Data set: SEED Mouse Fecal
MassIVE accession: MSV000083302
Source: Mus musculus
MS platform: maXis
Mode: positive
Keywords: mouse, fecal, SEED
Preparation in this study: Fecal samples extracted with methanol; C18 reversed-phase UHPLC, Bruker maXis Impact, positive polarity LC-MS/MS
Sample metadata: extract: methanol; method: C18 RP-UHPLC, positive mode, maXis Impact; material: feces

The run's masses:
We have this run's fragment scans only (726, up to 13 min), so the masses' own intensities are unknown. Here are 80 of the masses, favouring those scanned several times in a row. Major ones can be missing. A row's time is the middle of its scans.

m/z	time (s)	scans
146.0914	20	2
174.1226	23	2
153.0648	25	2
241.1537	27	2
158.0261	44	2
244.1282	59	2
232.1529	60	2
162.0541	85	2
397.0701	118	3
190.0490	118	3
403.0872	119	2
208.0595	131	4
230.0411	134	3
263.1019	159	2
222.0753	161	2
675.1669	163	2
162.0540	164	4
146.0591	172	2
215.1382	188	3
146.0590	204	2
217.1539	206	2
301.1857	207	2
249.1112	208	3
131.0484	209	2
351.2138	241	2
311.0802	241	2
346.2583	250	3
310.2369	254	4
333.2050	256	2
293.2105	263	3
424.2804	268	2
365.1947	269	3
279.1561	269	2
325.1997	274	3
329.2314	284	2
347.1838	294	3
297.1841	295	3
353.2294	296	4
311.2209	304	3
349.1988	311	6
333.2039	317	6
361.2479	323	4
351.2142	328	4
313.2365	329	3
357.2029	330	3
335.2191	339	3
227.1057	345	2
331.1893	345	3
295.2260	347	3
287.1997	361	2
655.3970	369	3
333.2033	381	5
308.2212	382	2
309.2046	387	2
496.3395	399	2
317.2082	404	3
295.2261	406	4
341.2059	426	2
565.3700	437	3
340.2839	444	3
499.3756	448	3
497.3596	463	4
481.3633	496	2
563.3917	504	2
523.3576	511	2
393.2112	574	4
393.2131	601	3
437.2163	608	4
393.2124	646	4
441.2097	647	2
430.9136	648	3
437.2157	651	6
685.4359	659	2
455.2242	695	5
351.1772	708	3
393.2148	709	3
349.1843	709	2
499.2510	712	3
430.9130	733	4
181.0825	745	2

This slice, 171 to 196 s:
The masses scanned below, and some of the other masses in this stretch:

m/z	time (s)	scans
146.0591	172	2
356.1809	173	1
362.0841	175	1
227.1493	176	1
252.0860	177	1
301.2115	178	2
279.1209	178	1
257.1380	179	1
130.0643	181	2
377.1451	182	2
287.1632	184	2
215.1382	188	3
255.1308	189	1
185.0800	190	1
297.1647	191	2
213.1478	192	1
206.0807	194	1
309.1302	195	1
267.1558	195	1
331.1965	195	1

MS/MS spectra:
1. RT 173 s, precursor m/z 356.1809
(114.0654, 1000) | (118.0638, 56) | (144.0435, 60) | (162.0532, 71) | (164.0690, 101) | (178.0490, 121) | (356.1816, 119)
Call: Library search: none. Candidate ion formulas, none certain: C16H26N3O6+, score 0.86. If right, neutral C16H25N3O6, [M+H]+. If C16H26N3O6+: fragment formulas: 178.0490 C9H8NO3+, 164.0690 C9H10NO2+, 162.0532 C9H8NO2+, 144.0435 C9H6NO+, 118.0638 C8H8N+, 114.0654 C4H8N3O+.

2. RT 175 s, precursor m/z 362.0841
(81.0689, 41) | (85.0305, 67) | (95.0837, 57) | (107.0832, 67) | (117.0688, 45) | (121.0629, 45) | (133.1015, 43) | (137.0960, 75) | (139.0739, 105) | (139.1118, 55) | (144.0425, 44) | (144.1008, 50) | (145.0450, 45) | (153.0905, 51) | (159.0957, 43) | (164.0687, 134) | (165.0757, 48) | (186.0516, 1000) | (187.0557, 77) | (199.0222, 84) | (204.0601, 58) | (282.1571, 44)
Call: Likely formula C15H17NO8 ([M+Na]+, ion C15H17NNaO8+). Another ion of the same compound would help confirm this. (p = 0.79).
Peak assignments:
- m/z 81.0689 C6H9+
- m/z 117.0688 C9H9+
- m/z 137.0960 C9H13O+
- m/z 139.0739 C8H11O2+
- m/z 139.1118 C9H15O+
- m/z 144.1008 C7H14NO2+
- m/z 153.0905 C9H13O2+
- m/z 165.0757 C6H13O5+
- m/z 186.0516 C9H9NNaO2+
- m/z 199.0222 C8H7O6+

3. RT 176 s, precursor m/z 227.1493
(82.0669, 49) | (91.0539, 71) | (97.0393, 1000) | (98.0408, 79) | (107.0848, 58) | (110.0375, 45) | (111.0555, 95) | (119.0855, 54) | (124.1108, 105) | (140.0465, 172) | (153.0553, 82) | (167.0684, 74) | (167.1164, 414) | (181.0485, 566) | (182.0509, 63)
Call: Best ion formula, uncertain: C10H19N4O2+. The call may need more than this one scan. (p = 0.83).
Peak assignments:
- m/z 91.0539 C7H7+
- m/z 97.0393 C4H5N2O+
- m/z 107.0848 C8H11+
- m/z 111.0555 C5H7N2O+
- m/z 124.1108 C8H14N+
- m/z 167.1164 C9H15N2O+ (CH4N2O lost)
Candidates for C10H18N4O2 [M+H]+, with the chance of each:
- CCCCCC1NC(=O)NC2NC(=O)NC12 (in silico): 0.11
- CCCCCC12NC(=O)NC1(C)NC(=O)N2: 0.03
- not listed: 0.86

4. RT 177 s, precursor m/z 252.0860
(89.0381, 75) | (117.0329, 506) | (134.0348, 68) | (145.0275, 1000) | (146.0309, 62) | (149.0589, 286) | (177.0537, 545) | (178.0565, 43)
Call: The ion is C12H14NO5+. (p = 0.99).
Peak assignments:
- m/z 89.0381 C7H5+
- m/z 117.0329 C8H5O+
- m/z 145.0275 C9H5O2+
- m/z 149.0589 C9H9O2+
- m/z 177.0537 C10H9O3+ (C2H5NO2 lost)

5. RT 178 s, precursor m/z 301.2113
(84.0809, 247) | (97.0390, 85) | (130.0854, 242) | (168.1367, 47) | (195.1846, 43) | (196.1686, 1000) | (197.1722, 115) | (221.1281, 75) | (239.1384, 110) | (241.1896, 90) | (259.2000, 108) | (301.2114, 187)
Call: Likely formula C15H28N2O4 ([M+H]+, ion C15H29N2O4+). (p = 0.96).
Peak assignments:
- m/z 84.0809 C5H10N+
- m/z 97.0390 C4H5N2O+
- m/z 130.0854 C6H12NO2+
- m/z 168.1367 C10H18NO+
- m/z 195.1846 C12H23N2+
- m/z 196.1686 C12H22NO+
- m/z 221.1281 C12H17N2O2+
- m/z 239.1384 C12H19N2O3+
- m/z 241.1896 C13H25N2O2+ (C2H4O2 lost)
- m/z 259.2000 C13H27N2O3+ (C2H2O lost)
- m/z 301.2114 precursor
Candidates for C15H28N2O4 [M+H]+, with the chance of each:
- CCCCCCC(=O)NCCCCC(NC(C)=O)C(=O)O (in silico): 0.16
- not listed: 0.84

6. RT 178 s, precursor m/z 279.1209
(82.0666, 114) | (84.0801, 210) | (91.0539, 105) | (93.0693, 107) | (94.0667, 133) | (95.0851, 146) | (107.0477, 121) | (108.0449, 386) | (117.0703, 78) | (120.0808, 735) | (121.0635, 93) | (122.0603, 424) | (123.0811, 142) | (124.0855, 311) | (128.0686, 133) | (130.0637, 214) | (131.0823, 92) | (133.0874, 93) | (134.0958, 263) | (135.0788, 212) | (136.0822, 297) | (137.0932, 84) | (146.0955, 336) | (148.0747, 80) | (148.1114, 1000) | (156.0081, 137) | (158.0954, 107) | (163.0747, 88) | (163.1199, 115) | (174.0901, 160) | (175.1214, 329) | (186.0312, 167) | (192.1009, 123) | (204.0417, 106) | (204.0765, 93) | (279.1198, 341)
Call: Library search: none. No formula scored well. Small ions: 158.0954 C11H12N+, 148.1114 C10H14N+, 146.0955 C10H12N+, 134.0958 C9H12N+, 130.0637 C9H8N+, 124.0855 C6H10N3+, 120.0808 C8H10N+, 95.0851 C7H11+, 93.0693 C7H9+, 91.0539 C7H7+, 84.0801 C5H10N+. Commonly read as 130.0637 (indole methylene), 120.0808 (phenylalanine immonium), 84.0801 (lysine or pipecolate immonium), though other structures fit.

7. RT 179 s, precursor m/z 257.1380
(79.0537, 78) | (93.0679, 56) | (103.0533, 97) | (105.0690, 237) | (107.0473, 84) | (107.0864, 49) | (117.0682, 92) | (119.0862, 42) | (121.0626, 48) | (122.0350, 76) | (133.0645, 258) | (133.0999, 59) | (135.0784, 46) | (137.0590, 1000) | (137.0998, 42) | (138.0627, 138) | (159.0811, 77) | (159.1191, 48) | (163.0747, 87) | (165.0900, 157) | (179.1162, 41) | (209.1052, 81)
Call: Likely formula C13H20O5 ([M+H]+, ion C13H21O5+). (p = 0.90).
Peak assignments:
- m/z 79.0537 C6H7+
- m/z 103.0533 C8H7+
- m/z 105.0690 C8H9+
- m/z 133.0645 C9H9O+
- m/z 137.0590 C8H9O2+
- m/z 163.0747 C10H11O2+
- m/z 165.0900 C10H13O2+ (C3H8O3 lost)
Candidates for C13H20O5 [M+H]+, with the chance of each:
- 2-[4-(3-Hydroxypropyl)-2-methoxyphenoxy]-1,3-propanediol, COc1cc(CCCO)ccc1OC(CO)CO: 0.22
- not listed: 0.78

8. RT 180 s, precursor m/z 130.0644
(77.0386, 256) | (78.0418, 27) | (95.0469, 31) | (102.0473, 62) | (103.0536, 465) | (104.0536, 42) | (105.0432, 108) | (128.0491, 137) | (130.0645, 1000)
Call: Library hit: Quinoline; C9H7N; [M+H]+; c1ccc2ncccc2c1.
Peak assignments:
- m/z 77.0386 C6H5+ (C3H3N lost)
- m/z 103.0536 C8H7+ (HCN lost)
- m/z 130.0645 precursor

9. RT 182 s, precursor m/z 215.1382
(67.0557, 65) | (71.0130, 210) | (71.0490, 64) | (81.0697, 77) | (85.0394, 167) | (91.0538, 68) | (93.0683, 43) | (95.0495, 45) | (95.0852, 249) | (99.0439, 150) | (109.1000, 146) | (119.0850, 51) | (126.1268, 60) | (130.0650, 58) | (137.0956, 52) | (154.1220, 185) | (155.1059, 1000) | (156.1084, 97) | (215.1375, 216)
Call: Tentatively Dethiobiotin, CC1NC(=O)NC1CCCCCC(=O)O (C10H18N2O3, [M+H]+). (p = 0.57).
Peak assignments:
- m/z 71.0130 C3H3O2+
- m/z 71.0490 C4H7O+
- m/z 81.0697 C6H9+
- m/z 85.0394 C3H5N2O+
- m/z 91.0538 C7H7+
- m/z 95.0495 C6H7O+
- m/z 95.0852 C7H11+
- m/z 99.0439 C5H7O2+
- m/z 109.1000 C8H13+
- m/z 119.0850 C9H11+
- m/z 126.1268 C8H16N+ (C2H3NO3 lost)
- m/z 130.0650 C9H8N+
- m/z 137.0956 C9H13O+ (CH6N2O2 lost)
- m/z 154.1220 C9H16NO+ (CH3NO2 lost)
- m/z 155.1059 C9H15O2+ (CH4N2O lost)
- m/z 215.1375 precursor
Candidates for C10H18N2O3 [M+H]+, with the chance of each:
- Dethiobiotin, CC1NC(=O)NC1CCCCCC(=O)O: 0.57
- not listed: 0.43

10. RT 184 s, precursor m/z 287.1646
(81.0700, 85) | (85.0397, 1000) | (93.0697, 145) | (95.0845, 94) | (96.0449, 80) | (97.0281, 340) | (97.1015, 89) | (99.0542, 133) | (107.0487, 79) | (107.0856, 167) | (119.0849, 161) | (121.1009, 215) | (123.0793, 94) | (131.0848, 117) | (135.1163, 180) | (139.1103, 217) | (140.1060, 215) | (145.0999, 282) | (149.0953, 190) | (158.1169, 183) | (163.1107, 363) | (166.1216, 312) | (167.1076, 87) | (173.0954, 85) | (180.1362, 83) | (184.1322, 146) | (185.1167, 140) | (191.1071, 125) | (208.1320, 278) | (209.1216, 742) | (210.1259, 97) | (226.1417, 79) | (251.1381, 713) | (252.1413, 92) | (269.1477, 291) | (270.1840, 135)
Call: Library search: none. No formula scored well. Small ions: 145.0999 C11H13+, 135.1163 C10H15+, 131.0848 C10H11+, 121.1009 C9H13+, 119.0849 C9H11+, 107.0856 C8H11+, 107.0487 C7H7O+, 97.1015 C7H13+, 97.0281 C5H5O2+, 95.0845 C7H11+, 93.0697 C7H9+, 85.0397 C3H5N2O+, 81.0700 C6H9+.

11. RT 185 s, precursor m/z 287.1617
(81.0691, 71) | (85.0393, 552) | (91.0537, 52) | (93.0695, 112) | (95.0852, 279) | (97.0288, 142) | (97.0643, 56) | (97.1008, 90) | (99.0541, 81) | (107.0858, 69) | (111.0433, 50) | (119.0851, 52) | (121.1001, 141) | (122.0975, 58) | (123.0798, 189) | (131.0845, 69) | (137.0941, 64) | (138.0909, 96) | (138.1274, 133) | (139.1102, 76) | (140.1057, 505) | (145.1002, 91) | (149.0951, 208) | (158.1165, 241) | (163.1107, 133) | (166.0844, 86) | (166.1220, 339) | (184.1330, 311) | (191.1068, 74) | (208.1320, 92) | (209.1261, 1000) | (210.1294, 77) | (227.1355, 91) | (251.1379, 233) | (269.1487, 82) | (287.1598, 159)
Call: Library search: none. No formula scored well. Small ions: 166.1220 C10H16NO+, 145.1002 C11H13+, 138.1274 C9H16N+, 138.0909 C8H12NO+, 131.0845 C10H11+, 121.1001 C9H13+, 119.0851 C9H11+, 107.0858 C8H11+, 99.0541 C4H7N2O+, 97.1008 C7H13+, 97.0643 C6H9O+, 97.0288 C5H5O2+, 95.0852 C7H11+, 93.0695 C7H9+, 91.0537 C7H7+, 85.0393 C3H5N2O+, 81.0691 C6H9+.

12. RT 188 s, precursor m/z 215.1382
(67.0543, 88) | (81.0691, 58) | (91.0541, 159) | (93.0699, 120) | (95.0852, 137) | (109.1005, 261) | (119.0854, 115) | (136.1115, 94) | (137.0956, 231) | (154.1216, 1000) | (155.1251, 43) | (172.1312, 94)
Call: Best ion formula, uncertain: C10H19N2O3+. (p = 0.63).
Peak assignments:
- m/z 67.0543 C5H7+
- m/z 81.0691 C6H9+
- m/z 91.0541 C7H7+
- m/z 93.0699 C7H9+
- m/z 95.0852 C7H11+
- m/z 109.1005 C8H13+
- m/z 119.0854 C9H11+
- m/z 136.1115 C9H14N+ (CH5NO3 lost)
- m/z 137.0956 C9H13O+ (CH6N2O2 lost)
- m/z 154.1216 C9H16NO+ (CH3NO2 lost)
Candidates for C10H18N2O3 [M+H]+, with the chance of each:
- 2-[1-[(carbamoylamino)methyl]cyclohexyl]acetic acid, NC(=O)NCC1(CC(=O)O)CCCCC1: 0.23
- not listed: 0.77

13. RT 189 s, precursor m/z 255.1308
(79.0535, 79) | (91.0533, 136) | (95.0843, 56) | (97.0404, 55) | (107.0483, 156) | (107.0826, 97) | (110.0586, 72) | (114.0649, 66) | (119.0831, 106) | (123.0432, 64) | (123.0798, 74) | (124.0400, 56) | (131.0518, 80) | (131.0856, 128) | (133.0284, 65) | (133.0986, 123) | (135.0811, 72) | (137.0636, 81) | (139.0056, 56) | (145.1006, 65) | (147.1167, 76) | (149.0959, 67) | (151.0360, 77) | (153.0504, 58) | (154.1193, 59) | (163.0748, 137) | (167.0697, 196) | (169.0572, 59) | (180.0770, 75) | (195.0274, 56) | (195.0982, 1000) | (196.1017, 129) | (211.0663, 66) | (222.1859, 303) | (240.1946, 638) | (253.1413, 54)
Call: Best ion formula, uncertain: C10H20N2NaO4+. (p = 0.66).
Peak assignments:
- m/z 79.0535 C6H7+
- m/z 91.0533 C7H7+
- m/z 95.0843 C7H11+
- m/z 107.0483 C7H7O+
- m/z 110.0586 C6H8NO+
- m/z 123.0432 C7H7O2+
- m/z 123.0798 C8H11O+
- m/z 131.0856 C10H11+
- m/z 133.0284 C8H5O2+
- m/z 151.0360 C6H8NaO3+
- m/z 154.1193 C7H17NNaO+
- m/z 163.0748 C10H11O2+
- m/z 167.0697 C9H11O3+
- m/z 169.0572 C5H10N2NaO3+ (C5H10O lost)
- m/z 195.0982 C9H16NaO3+ (CH4N2O lost)

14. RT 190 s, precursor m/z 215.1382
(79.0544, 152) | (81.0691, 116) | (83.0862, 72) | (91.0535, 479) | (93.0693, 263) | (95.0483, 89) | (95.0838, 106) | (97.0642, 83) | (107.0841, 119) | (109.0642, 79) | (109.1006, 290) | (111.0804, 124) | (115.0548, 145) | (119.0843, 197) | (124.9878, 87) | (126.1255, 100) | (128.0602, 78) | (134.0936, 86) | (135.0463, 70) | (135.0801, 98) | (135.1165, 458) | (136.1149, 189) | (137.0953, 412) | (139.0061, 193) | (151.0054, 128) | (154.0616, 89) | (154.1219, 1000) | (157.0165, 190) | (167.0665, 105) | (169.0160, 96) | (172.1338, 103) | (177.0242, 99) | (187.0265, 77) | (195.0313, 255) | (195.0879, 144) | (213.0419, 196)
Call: Best ion formula, uncertain: C10H19N2O3+. (p = 0.55).
Peak assignments:
- m/z 79.0544 C6H7+
- m/z 81.0691 C6H9+
- m/z 91.0535 C7H7+
- m/z 93.0693 C7H9+
- m/z 95.0483 C6H7O+
- m/z 97.0642 C6H9O+
- m/z 107.0841 C8H11+
- m/z 109.0642 C7H9O+
- m/z 109.1006 C8H13+
- m/z 111.0804 C7H11O+
- m/z 119.0843 C9H11+
- m/z 135.0801 C9H11O+
- m/z 137.0953 C9H13O+ (CH6N2O2 lost)
- m/z 154.1219 C9H16NO+ (CH3NO2 lost)
Candidates for C10H18N2O3 [M+H]+, with the chance of each:
- 2-[1-[(carbamoylamino)methyl]cyclohexyl]acetic acid, NC(=O)NCC1(CC(=O)O)CCCCC1: 0.14
- Dethiobiotin, CC1NC(=O)NC1CCCCCC(=O)O: 0.03
- not listed: 0.83

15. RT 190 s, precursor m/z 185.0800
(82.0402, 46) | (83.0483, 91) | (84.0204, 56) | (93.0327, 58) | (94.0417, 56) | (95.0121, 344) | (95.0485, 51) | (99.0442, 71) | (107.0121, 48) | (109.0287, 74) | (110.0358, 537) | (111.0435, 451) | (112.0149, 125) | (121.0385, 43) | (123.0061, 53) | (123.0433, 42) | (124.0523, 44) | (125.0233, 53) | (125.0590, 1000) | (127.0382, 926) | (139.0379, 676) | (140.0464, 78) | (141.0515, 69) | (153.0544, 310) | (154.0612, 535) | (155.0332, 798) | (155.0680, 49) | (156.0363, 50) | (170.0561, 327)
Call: Likely formula C9H12O4 ([M+H]+, ion C9H13O4+). (p = 0.98).
Peak assignments:
- m/z 83.0483 C5H7O+
- m/z 93.0327 C6H5O+ (C3H8O3 lost)
- m/z 95.0121 C5H3O2+ (C4H10O2 lost)
- m/z 95.0485 C6H7O+ (C3H6O3 lost)
- m/z 99.0442 C5H7O2+ (C4H6O2 lost)
- m/z 109.0287 C6H5O2+ (C3H8O2 lost)
- m/z 110.0358 C6H6O2+•
- m/z 111.0435 C6H7O2+ (C3H6O2 lost)
- m/z 112.0149 C5H4O3+•
- m/z 123.0433 C7H7O2+ (C2H6O2 lost)
- m/z 125.0233 C6H5O3+ (C3H8O lost)
- m/z 125.0590 C7H9O2+ (C2H4O2 lost)
- m/z 127.0382 C6H7O3+ (C3H6O lost)
- m/z 139.0379 C7H7O3+ (C2H6O lost)
- m/z 153.0544 C8H9O3+ (CH4O lost)
- m/z 154.0612 C8H10O3+•
- m/z 155.0332 C7H7O4+ (C2H6 lost)
- m/z 170.0561 C8H10O4+•
Candidates for C9H12O4 [M+H]+, with the chance of each:
- 3,4,5-Trimethoxyphenol, COc1cc(O)cc(OC)c1OC: 0.18
- 2,4,5-trimethoxyphenol, COc1cc(OC)c(OC)cc1O: 0.18
- 2,3,5-trimethoxyphenol, COc1cc(O)c(OC)c(OC)c1: 0.06
- 2,4,6-trimethoxycyclohexa-2,5-dien-1-one, COC1=CC(OC)C=C(OC)C1=O: 0.05
- not listed: 0.53

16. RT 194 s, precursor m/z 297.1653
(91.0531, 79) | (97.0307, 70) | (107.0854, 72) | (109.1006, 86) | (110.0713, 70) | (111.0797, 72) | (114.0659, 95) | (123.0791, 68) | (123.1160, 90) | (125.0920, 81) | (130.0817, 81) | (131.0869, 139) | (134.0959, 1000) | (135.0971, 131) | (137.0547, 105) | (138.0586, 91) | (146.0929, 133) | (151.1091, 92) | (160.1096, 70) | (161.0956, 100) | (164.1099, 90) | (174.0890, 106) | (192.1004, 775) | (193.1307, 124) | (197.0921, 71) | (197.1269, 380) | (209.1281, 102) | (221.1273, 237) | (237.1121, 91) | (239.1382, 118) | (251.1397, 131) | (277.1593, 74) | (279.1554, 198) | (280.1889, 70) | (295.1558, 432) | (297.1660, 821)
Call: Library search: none. No formula scored well. Small ions: 123.1160 C9H15+, 109.1006 C8H13+, 107.0854 C8H11+, 91.0531 C7H7+.

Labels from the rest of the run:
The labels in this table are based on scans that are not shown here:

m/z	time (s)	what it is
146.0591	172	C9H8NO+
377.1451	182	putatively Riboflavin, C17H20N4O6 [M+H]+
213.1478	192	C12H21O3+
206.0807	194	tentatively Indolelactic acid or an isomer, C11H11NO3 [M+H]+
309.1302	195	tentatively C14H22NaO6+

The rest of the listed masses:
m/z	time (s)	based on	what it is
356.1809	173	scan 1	unknown
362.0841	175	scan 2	probably C15H17NO8 [M+Na]+
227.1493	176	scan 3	tentatively C10H19N4O2+
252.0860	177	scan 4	C12H14NO5+
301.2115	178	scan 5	probably C15H28N2O4 [M+H]+
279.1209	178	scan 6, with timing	probably [M+Na]+ of the molecule that gives 257.1380 (C13H20O5)
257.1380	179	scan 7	probably C13H20O5 [M+H]+
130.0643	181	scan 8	putatively Quinoline, C9H7N [M+H]+
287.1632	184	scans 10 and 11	unknown
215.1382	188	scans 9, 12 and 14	tentatively Dethiobiotin, C10H18N2O3 [M+H]+
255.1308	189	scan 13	tentatively C10H20N2NaO4+
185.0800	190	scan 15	probably C9H12O4 [M+H]+
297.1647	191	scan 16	unknown
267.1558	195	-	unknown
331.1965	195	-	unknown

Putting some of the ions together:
- At 179 s, 2 masses probably come from one molecule, C13H20O5: 257.1380 [M+H]+ and 279.1209 [M+Na]+.